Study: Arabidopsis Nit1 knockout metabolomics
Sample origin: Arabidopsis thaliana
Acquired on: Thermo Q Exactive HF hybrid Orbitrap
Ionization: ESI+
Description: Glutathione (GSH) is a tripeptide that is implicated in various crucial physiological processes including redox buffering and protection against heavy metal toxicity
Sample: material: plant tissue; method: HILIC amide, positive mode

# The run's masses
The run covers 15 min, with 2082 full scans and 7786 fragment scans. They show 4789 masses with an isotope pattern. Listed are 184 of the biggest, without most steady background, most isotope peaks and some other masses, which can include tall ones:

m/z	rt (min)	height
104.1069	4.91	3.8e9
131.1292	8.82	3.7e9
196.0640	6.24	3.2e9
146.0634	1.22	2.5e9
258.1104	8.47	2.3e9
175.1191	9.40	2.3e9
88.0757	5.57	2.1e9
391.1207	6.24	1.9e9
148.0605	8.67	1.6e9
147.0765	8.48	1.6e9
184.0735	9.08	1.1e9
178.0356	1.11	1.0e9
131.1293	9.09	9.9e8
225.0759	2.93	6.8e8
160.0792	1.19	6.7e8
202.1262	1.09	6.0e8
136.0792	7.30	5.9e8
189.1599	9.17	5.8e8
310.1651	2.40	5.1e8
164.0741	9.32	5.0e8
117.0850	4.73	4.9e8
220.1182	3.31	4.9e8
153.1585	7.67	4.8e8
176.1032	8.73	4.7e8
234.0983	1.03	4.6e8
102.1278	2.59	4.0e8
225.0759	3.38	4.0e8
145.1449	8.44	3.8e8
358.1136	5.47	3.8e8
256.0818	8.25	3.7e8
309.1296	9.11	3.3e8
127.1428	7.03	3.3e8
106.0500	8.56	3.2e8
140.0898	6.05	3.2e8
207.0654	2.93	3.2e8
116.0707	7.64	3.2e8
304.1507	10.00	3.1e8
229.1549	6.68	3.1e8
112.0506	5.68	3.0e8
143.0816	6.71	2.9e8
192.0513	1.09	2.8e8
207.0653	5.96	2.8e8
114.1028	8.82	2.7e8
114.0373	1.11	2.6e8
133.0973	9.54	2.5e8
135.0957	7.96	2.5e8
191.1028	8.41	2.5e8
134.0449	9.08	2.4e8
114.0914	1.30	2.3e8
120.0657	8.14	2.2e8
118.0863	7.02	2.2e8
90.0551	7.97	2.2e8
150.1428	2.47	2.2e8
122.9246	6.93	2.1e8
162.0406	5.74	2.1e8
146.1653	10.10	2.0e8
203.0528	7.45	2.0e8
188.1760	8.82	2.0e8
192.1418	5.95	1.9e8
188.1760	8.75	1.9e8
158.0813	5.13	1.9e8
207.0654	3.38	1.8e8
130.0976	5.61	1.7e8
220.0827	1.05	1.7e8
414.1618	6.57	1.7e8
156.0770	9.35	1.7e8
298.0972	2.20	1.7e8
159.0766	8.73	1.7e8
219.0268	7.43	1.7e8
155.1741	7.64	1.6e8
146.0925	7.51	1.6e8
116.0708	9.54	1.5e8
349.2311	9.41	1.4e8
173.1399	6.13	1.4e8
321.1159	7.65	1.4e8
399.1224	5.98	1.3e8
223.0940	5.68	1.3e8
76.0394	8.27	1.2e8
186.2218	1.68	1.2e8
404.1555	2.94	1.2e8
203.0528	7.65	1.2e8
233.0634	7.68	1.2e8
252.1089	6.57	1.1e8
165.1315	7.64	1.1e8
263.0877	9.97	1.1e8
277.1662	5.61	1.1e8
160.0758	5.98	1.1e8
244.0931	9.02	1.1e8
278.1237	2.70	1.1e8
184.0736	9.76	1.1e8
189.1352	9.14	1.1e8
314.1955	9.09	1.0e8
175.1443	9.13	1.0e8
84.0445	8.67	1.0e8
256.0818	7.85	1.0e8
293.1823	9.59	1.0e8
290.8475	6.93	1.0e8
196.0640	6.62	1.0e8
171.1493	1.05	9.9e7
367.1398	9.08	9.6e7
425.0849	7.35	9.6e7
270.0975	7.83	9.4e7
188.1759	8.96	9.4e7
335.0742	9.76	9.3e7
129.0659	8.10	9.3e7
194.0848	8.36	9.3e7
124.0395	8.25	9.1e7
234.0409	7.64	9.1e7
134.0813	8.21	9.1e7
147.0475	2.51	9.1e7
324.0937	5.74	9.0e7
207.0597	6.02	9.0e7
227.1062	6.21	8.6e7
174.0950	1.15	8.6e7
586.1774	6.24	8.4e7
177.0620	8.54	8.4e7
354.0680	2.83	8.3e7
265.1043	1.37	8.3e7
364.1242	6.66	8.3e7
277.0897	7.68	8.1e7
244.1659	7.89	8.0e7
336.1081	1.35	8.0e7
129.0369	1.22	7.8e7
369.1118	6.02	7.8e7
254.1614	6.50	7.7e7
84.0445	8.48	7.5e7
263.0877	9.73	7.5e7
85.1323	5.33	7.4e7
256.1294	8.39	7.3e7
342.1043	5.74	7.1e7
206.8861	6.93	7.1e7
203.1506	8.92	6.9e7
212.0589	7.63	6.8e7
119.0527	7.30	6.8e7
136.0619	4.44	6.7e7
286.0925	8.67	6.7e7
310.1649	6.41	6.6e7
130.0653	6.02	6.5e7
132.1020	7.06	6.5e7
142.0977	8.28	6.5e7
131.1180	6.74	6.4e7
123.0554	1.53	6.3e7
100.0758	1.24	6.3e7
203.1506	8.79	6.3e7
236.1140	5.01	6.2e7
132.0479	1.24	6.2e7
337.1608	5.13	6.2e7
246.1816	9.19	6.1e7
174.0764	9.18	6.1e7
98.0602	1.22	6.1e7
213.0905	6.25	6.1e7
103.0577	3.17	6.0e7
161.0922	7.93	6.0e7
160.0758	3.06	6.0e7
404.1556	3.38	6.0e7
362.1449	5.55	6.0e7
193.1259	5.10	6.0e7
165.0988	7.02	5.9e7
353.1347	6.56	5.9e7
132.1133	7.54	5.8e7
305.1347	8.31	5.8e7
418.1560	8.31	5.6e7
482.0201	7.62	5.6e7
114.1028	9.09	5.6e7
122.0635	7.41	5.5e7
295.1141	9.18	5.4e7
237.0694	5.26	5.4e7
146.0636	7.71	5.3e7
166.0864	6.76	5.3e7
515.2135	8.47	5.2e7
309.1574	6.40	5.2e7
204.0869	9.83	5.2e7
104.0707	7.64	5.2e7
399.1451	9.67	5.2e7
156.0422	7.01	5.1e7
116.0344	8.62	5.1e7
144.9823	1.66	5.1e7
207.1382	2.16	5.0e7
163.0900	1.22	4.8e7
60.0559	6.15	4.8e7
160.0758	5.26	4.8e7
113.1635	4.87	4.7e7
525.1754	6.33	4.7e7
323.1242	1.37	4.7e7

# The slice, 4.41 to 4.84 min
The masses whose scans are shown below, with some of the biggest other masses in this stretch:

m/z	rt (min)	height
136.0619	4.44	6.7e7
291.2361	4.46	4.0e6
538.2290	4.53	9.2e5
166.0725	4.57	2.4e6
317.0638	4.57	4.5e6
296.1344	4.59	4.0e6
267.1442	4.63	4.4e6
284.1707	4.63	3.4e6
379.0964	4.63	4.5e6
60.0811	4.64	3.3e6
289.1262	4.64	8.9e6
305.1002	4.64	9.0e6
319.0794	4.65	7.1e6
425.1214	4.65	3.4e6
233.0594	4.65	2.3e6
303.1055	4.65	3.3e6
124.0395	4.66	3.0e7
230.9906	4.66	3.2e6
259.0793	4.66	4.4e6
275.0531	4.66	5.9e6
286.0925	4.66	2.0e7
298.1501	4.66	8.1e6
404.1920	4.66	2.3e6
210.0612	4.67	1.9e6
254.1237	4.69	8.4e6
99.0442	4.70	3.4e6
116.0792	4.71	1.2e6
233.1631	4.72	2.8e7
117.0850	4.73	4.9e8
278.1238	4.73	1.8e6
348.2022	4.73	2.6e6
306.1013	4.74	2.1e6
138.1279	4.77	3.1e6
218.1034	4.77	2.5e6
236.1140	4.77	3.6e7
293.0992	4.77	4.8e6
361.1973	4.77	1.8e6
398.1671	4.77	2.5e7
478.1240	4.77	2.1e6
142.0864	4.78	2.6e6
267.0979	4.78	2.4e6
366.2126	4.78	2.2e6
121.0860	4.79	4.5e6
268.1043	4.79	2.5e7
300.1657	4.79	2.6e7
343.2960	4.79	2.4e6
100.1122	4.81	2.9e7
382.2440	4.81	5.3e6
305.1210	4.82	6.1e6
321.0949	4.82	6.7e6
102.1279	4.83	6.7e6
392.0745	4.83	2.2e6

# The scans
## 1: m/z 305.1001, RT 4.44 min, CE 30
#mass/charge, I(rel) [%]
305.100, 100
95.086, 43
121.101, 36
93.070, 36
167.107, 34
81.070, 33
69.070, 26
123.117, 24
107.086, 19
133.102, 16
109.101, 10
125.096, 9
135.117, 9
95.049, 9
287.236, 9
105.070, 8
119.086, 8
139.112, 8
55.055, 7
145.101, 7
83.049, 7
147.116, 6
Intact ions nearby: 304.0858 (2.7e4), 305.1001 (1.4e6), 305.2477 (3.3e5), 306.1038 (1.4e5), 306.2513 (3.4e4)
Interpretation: Likely formula C14H18O6 ([M+Na]+, ion C14H18NaO6+). This scan alone may not settle the call.
Fragment ions:
305.100 precursor
167.107 C10H15O2+ (C4H3NaO4 lost)
147.116 C11H15+ (C3H3NaO6 lost)
145.101 C11H13+ (C3H5NaO6 lost)
139.112 C9H15O+ (C5H3NaO5 lost)
135.117 C10H15+ (C4H3NaO6 lost)
133.102 C10H13+ (C4H5NaO6 lost)
125.096 C8H13O+ (C6H5NaO5 lost)
123.117 C9H15+ (C5H3NaO6 lost)
121.101 C9H13+ (C5H5NaO6 lost)
119.086 C9H11+ (C5H7NaO6 lost)
109.101 C8H13+ (C6H5NaO6 lost)
107.086 C8H11+ (C6H7NaO6 lost)
105.070 C8H9+
95.086 C7H11+
95.049 C6H7O+
93.070 C7H9+
83.049 C5H7O+
81.070 C6H9+
69.070 C5H9+
55.055 C4H7+

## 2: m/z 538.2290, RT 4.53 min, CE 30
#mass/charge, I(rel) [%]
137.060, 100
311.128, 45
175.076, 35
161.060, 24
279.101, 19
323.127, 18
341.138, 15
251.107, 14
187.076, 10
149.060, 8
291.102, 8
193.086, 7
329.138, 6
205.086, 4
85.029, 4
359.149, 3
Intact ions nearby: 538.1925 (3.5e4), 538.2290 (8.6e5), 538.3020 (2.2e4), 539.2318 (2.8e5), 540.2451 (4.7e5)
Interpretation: Tentatively COc1cc(C2Oc3c(OC)cc(C=CCO)cc3C2COC2OC(CO)C(O)C(O)C2O)ccc1O or a related isomer (C26H32O11, [M+NH4]+).
Fragment ions:
341.138 C20H21O5+ (C6H15NO6 lost)
329.138 C19H21O5+
311.128 C19H19O4+
291.102 C19H15O3+
279.101 C18H15O3+
251.107 C17H15O2+
205.086 C12H13O3+
193.086 C11H13O3+
187.076 C12H11O2+
175.076 C11H11O2+
161.060 C10H9O2+
149.060 C9H9O2+
137.060 C8H9O2+

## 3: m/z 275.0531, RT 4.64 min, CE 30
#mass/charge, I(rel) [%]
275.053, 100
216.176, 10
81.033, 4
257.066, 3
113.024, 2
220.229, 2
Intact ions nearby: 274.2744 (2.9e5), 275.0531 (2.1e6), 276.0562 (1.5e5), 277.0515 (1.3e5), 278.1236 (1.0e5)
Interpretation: The ion is C9H16KO7+. Another ion of the same compound would help confirm this.

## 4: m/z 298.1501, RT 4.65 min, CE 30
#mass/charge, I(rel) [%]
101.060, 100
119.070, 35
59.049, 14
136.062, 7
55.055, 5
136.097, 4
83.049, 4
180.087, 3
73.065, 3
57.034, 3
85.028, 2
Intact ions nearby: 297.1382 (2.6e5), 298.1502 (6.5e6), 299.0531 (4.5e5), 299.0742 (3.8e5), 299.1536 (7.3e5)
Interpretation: Level 3: related to the [M+NH4]+ ion of 2-methylidene-4-[(2R,3R,4S,5S,6R)-3,4,5-trihydroxy-6-(hydroxymethyl)oxan-2-yl]oxybutanoic acid, C=C(CCOC1OC(CO)C(O)C(O)C1O)C(=O)O, with +H2 (+2.0157 Da). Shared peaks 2, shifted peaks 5. So [M+NH4]+ of C11H20O8. The link is tentative.
Fragment ions:
136.097 C5H14NO3+ (C6H10O5 lost)
119.070 C5H11O3+ (C6H13NO5 lost)
101.060 C5H9O2+ (C6H15NO6 lost)
85.028 C4H5O2+
83.049 C5H7O+
73.065 C4H9O+
59.049 C3H7O+
55.055 C4H7+

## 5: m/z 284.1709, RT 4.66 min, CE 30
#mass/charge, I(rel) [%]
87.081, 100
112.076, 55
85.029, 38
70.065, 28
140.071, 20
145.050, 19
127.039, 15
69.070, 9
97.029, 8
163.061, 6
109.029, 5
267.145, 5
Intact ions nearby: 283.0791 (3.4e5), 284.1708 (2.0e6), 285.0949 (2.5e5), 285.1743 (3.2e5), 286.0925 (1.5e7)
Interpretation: The ion is C11H26NO7+.
Fragment ions:
267.145 C11H23O7+ (NH3 lost)
145.050 C6H9O4+
127.039 C6H7O3+
109.029 C6H5O2+
97.029 C5H5O2+
87.081 C5H11O+ (C6H15NO6 lost)
85.029 C4H5O2+
69.070 C5H9+

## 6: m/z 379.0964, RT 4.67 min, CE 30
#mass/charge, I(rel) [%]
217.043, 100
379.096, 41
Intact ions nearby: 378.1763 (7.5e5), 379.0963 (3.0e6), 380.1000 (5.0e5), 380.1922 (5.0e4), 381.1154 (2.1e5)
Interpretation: Ion formula probably C17H19N2O6S+.
Fragment ions:
379.096 precursor
217.043 C11H9N2OS+ (C6H10O5 lost)
Chance of each structure for C17H18N2O6S [M+H]+:
Hydroxycamalexin-O-hexoside, OCC1OC(Oc2ccc3[nH]cc(-c4nccs4)c3c2)C(O)C(O)C1O, p=0.20
Cc1cc(-c2ccco2)c(C#N)c(=S)n1C1OC(CO)C(O)C(O)C1O, p=0.05
not listed, p=0.75

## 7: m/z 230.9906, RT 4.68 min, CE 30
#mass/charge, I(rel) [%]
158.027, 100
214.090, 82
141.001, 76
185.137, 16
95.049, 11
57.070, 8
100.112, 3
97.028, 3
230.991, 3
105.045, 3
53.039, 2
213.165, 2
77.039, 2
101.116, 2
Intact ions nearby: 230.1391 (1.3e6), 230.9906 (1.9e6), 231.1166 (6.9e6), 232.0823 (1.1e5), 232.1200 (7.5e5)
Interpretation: Unassigned. The spectrum may be mixed.

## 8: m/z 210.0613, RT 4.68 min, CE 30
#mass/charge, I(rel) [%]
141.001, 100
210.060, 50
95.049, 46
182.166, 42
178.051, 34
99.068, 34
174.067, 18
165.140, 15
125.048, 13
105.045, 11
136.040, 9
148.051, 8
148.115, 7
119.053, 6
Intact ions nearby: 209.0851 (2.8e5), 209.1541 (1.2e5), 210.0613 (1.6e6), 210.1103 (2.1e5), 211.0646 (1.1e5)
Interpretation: Unassigned.

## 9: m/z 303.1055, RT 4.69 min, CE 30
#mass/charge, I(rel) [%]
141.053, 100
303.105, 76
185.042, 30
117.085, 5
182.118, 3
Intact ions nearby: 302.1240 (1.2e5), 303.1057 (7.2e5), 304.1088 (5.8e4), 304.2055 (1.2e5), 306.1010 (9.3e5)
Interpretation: Comes out with scan 4, and the two masses fit one molecule, C11H20O8, as [M+NH4]+ there and [M+Na]+ here. That would make the ion C11H20NaO8+.
Fragment ions:
303.105 precursor
185.042 C6H10NaO5+ (C5H10O3 lost)
141.053 C5H10NaO3+ (C6H10O5 lost)

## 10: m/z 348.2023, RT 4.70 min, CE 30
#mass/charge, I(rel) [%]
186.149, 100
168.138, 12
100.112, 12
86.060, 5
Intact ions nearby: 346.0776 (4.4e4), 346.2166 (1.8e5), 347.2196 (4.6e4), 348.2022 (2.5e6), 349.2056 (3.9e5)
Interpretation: The ion is C16H30NO7+.
Fragment ions:
186.149 C10H20NO2+ (C6H10O5 lost)
168.138 C10H18NO+ (C6H12O6 lost)
100.112 C6H14N+
86.060 C4H8NO+

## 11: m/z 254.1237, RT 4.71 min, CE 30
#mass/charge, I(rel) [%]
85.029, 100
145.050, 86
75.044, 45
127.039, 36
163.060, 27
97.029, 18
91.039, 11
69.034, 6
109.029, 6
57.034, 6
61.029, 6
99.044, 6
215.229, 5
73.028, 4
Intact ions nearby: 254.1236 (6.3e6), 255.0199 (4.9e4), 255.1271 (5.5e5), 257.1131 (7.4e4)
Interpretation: Comes out with scan 3, and the two masses fit one molecule, C9H16O7, as [M+K]+ there and [M+NH4]+ here. So this ion is probably C9H20NO7+.
Fragment ions:
163.060 C6H11O5+ (C3H9NO2 lost)
145.050 C6H9O4+
127.039 C6H7O3+
109.029 C6H5O2+
99.044 C5H7O2+
97.029 C5H5O2+
91.039 C3H7O3+ (C6H13NO4 lost)
85.029 C4H5O2+
75.044 C3H7O2+ (C6H13NO5 lost)
69.034 C4H5O+
61.029 C2H5O2+ (C7H15NO5 lost)
57.034 C3H5O+ (C6H15NO6 lost)
Chance of each structure for C9H16O7 [M+NH4]+:
CC(=O)COC1OC(CO)C(O)C(O)C1O, p=0.14
2-(hydroxymethyl)-6-(oxiran-2-ylmethoxy)oxane-3,4,5-triol, OCC1OC(OCC2CO2)C(O)C(O)C1O, p=0.08
COC1COC2C(O1)OC(CO)C(O)C2O, p=0.03
not listed, p=0.75

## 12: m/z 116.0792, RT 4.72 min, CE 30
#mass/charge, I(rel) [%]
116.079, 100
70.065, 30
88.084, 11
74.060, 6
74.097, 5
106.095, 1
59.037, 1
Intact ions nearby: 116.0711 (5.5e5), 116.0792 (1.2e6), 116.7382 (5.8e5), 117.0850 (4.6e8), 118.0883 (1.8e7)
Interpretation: Precursor loses CO to 88.084.

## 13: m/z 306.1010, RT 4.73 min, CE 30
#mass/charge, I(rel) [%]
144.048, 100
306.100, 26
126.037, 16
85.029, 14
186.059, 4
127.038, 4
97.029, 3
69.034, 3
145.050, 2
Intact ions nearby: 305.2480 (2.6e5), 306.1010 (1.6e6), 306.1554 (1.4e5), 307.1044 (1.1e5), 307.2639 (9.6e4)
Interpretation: Likely formula C12H19NO6S ([M+H]+, ion C12H20NO6S+).
Fragment ions:
306.100 precursor
144.048 C6H10NOS+ (C6H10O5 lost)
126.037 C6H8NS+ (C6H12O6 lost)
85.029 C4H5O2+
Chance of each structure for C12H19NO6S [M+H]+:
Cc1ncsc1CCOC1OC(CO)C(O)C(O)C1O (in silico), p=0.21
Cc1csc(CCOC2OC(CO)C(O)C(O)C2O)n1, p=0.03
not listed, p=0.76

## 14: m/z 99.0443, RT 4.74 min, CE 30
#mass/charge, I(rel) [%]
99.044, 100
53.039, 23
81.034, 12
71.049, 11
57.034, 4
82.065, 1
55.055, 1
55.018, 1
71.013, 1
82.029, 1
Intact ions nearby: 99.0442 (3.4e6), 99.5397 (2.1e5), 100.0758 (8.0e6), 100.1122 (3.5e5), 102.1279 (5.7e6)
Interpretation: The ion is C5H7O2+.
Fragment ions:
99.044 precursor
81.034 C5H5O+ (H2O lost)
71.049 C4H7O+ (CO lost)
57.034 C3H5O+ (C2H2O lost)
53.039 C4H5+ (CH2O2 lost)

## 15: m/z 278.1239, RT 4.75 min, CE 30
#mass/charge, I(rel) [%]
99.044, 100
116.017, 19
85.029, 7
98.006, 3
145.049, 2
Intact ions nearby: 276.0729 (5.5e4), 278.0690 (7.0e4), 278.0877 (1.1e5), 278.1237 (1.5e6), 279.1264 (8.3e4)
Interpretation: Likely formula C11H16O7 ([M+NH4]+, ion C11H20NO7+).
Fragment ions:
99.044 C5H7O2+ (C6H13NO5 lost)
85.029 C4H5O2+ (C7H15NO5 lost)

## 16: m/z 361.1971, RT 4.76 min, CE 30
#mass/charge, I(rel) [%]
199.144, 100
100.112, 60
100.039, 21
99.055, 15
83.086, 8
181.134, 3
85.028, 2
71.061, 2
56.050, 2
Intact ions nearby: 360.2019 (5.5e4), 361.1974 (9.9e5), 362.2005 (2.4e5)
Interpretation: Likely formula C16H28N2O7 ([M+H]+, ion C16H29N2O7+).
Fragment ions:
199.144 C10H19N2O2+ (C6H10O5 lost)
100.112 C6H14N+
100.039 C4H6NO2+
99.055 C4H7N2O+
83.086 C6H11+

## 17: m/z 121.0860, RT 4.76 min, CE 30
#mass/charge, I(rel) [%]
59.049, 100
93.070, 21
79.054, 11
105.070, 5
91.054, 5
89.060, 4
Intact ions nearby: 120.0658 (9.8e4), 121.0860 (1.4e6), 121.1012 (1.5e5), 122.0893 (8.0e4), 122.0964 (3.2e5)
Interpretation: Tentatively 2-(2-Methoxyethoxy)ethanol, COCCOCCO (C5H12O3, [M+H]+). This scan alone may not settle the call.
Fragment ions:
59.049 C3H7O+ (C2H6O2 lost)
Chance of each structure for C5H12O3 [M+H]+:
2-(2-Methoxyethoxy)ethanol, COCCOCCO, p=0.70
not listed, p=0.30

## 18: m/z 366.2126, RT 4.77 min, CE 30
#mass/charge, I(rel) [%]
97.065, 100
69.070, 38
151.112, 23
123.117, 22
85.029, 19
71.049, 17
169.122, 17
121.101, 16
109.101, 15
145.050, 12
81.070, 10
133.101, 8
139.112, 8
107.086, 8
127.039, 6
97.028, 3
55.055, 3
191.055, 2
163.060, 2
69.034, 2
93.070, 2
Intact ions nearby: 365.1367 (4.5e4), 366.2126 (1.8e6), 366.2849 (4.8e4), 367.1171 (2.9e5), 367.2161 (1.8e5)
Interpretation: Likely formula C16H28O8 ([M+NH4]+, ion C16H32NO8+).
Fragment ions:
169.122 C10H17O2+ (C6H15NO6 lost)
151.112 C10H15O+
145.050 C6H9O4+
139.112 C9H15O+
133.101 C10H13+
127.039 C6H7O3+
123.117 C9H15+
121.101 C9H13+
109.101 C8H13+
107.086 C8H11+
97.065 C6H9O+
85.029 C4H5O2+
81.070 C6H9+
71.049 C4H7O+
69.070 C5H9+

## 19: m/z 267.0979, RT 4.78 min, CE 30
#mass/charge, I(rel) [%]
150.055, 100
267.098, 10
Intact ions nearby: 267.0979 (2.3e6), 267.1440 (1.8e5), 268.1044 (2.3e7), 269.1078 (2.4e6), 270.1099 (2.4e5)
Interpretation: Likely formula C12H14N2O5 ([M+H]+, ion C12H15N2O5+).
Fragment ions:
267.098 precursor
150.055 C8H8NO2+ (C4H7NO3 lost)
Chance of each structure for C12H14N2O5 [M+H]+:
O=C(O)CCC(=O)NC(Cc1ccncc1)C(=O)O (in silico), p=0.16
not listed, p=0.84

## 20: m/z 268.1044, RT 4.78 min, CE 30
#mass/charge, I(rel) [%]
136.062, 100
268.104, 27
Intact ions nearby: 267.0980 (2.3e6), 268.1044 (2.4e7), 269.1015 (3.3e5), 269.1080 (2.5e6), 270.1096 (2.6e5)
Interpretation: Best structure, with high confidence: Adenosine, Nc1ncnc2c1ncn2C1OC(CO)C(O)C1O (C10H13N5O4, [M+H]+).
Fragment ions:
268.104 precursor
136.062 C5H6N5+ protonated adenine
Chance of each structure for C10H13N5O4 [M+H]+:
Adenosine, Nc1ncnc2c1ncn2C1OC(CO)C(O)C1O, p=0.90
not listed, p=0.10

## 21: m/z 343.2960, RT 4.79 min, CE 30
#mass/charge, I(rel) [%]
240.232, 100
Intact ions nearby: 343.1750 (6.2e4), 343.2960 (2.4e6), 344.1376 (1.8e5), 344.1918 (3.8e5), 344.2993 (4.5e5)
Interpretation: The ion is C19H39N2O3+.
Fragment ions:
240.232 C15H30NO+ (C4H9NO2 lost)

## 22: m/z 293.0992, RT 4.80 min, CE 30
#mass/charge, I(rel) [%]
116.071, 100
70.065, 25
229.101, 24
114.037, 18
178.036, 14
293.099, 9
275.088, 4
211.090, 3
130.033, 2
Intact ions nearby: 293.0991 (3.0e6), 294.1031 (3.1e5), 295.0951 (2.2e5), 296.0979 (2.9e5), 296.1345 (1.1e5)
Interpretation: Likely formula C11H20N2O3S2 ([M+H]+, ion C11H21N2O3S2+). Class: Carboxylic acids and derivatives.
Fragment ions:
293.099 precursor
229.101 C10H17N2O2S+ (CH4OS lost)
178.036 C6H12NOS2+ (C5H9NO2 lost)
116.071 C5H10NO2+ (C6H11NOS2 lost)
114.037 C5H8NS+ (C6H13NO3S lost)
70.065 C4H8N+

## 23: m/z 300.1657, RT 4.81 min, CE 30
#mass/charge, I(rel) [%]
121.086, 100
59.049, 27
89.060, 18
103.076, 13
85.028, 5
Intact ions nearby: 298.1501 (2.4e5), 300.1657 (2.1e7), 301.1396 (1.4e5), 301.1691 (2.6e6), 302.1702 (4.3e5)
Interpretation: The ion is C11H26NO8+.
Fragment ions:
121.086 C5H13O3+ (C6H13NO5 lost)
103.076 C5H11O2+ (C6H15NO6 lost)
89.060 C4H9O2+
85.028 C4H5O2+
59.049 C3H7O+

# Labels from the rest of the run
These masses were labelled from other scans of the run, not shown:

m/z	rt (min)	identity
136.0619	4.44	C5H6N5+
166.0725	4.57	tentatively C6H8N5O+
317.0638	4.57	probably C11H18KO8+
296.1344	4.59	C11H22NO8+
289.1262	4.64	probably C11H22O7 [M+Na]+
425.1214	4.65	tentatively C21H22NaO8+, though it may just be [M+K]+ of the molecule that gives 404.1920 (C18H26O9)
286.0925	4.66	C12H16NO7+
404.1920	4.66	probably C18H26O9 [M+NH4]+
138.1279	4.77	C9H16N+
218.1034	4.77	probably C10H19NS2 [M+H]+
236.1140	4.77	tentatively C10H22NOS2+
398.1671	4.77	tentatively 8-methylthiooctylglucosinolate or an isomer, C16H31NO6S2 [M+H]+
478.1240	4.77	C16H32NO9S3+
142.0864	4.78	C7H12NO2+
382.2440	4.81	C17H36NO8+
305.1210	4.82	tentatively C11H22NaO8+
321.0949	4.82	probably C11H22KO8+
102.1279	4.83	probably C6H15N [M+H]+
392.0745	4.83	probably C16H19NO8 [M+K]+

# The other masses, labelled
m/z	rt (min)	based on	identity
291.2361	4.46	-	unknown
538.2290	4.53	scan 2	tentatively COc1cc(C2Oc3c(OC)cc(C=CCO)cc3C2COC2OC(CO)C(O)C(O)C2O)ccc1O or an isomer, C26H32O11 [M+NH4]+
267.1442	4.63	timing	probably [M+H]+ of the molecule that gives 289.1262 (C11H22O7)
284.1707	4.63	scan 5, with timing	probably [M+NH4]+ of the molecule that gives 289.1262 (C11H22O7)
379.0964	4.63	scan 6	tentatively C17H19N2O6S+
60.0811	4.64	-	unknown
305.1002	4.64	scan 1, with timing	probably C14H18O6 [M+Na]+, though it may just be [M+K]+ of the molecule that gives 289.1262 (C11H22O7)
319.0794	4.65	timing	probably [M+K]+ of the molecule that gives 298.1501 (C11H20O8)
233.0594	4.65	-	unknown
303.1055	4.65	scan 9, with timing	probably [M+Na]+ of the molecule that gives 298.1501 (C11H20O8)
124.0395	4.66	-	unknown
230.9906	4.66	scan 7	unknown
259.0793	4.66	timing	probably [M+Na]+ of the molecule that gives 254.1237 (C9H16O7)
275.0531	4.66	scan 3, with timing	probably [M+K]+ of the molecule that gives 254.1237 (C9H16O7)
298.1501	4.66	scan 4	probably C11H20O8 [M+NH4]+
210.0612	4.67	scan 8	unknown
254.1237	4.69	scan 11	probably C9H16O7 [M+NH4]+
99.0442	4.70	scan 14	C5H7O2+
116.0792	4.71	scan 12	unknown
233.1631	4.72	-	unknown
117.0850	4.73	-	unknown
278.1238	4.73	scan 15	probably C11H16O7 [M+NH4]+
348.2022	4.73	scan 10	C16H30NO7+
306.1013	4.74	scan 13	probably C12H19NO6S [M+H]+
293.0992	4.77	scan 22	probably C11H20N2O3S2 [M+H]+
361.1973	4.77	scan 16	probably C16H28N2O7 [M+H]+
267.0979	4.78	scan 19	probably C12H14N2O5 [M+H]+
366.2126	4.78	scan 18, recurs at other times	probably C16H28O8 [M+NH4]+ (perhaps background, or a peak's tail)
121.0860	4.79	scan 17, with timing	tentatively 2-(2-Methoxyethoxy)ethanol, C5H12O3 [M+H]+, usually a lab contaminant, though it may just be an in-source fragment of the molecule that gives 300.1657 (C11H26NO8+)
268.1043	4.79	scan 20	Adenosine, C10H13N5O4 [M+H]+
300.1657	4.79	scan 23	C11H26NO8+
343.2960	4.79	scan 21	C19H39N2O3+
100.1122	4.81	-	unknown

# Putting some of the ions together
- At 4.64 min, 3 masses probably come from one molecule, C11H22O7: 289.1262 [M+Na]+, 267.1442 [M+H]+ and 284.1707 [M+NH4]+.
- At 4.66 min, 3 masses probably come from one molecule, C11H20O8: 298.1501 [M+NH4]+, 303.1055 [M+Na]+ and 319.0794 [M+K]+.
- At 4.69 min, 3 masses probably come from one molecule, C9H16O7: 254.1237 [M+NH4]+, 259.0793 [M+Na]+ and 275.0531 [M+K]+.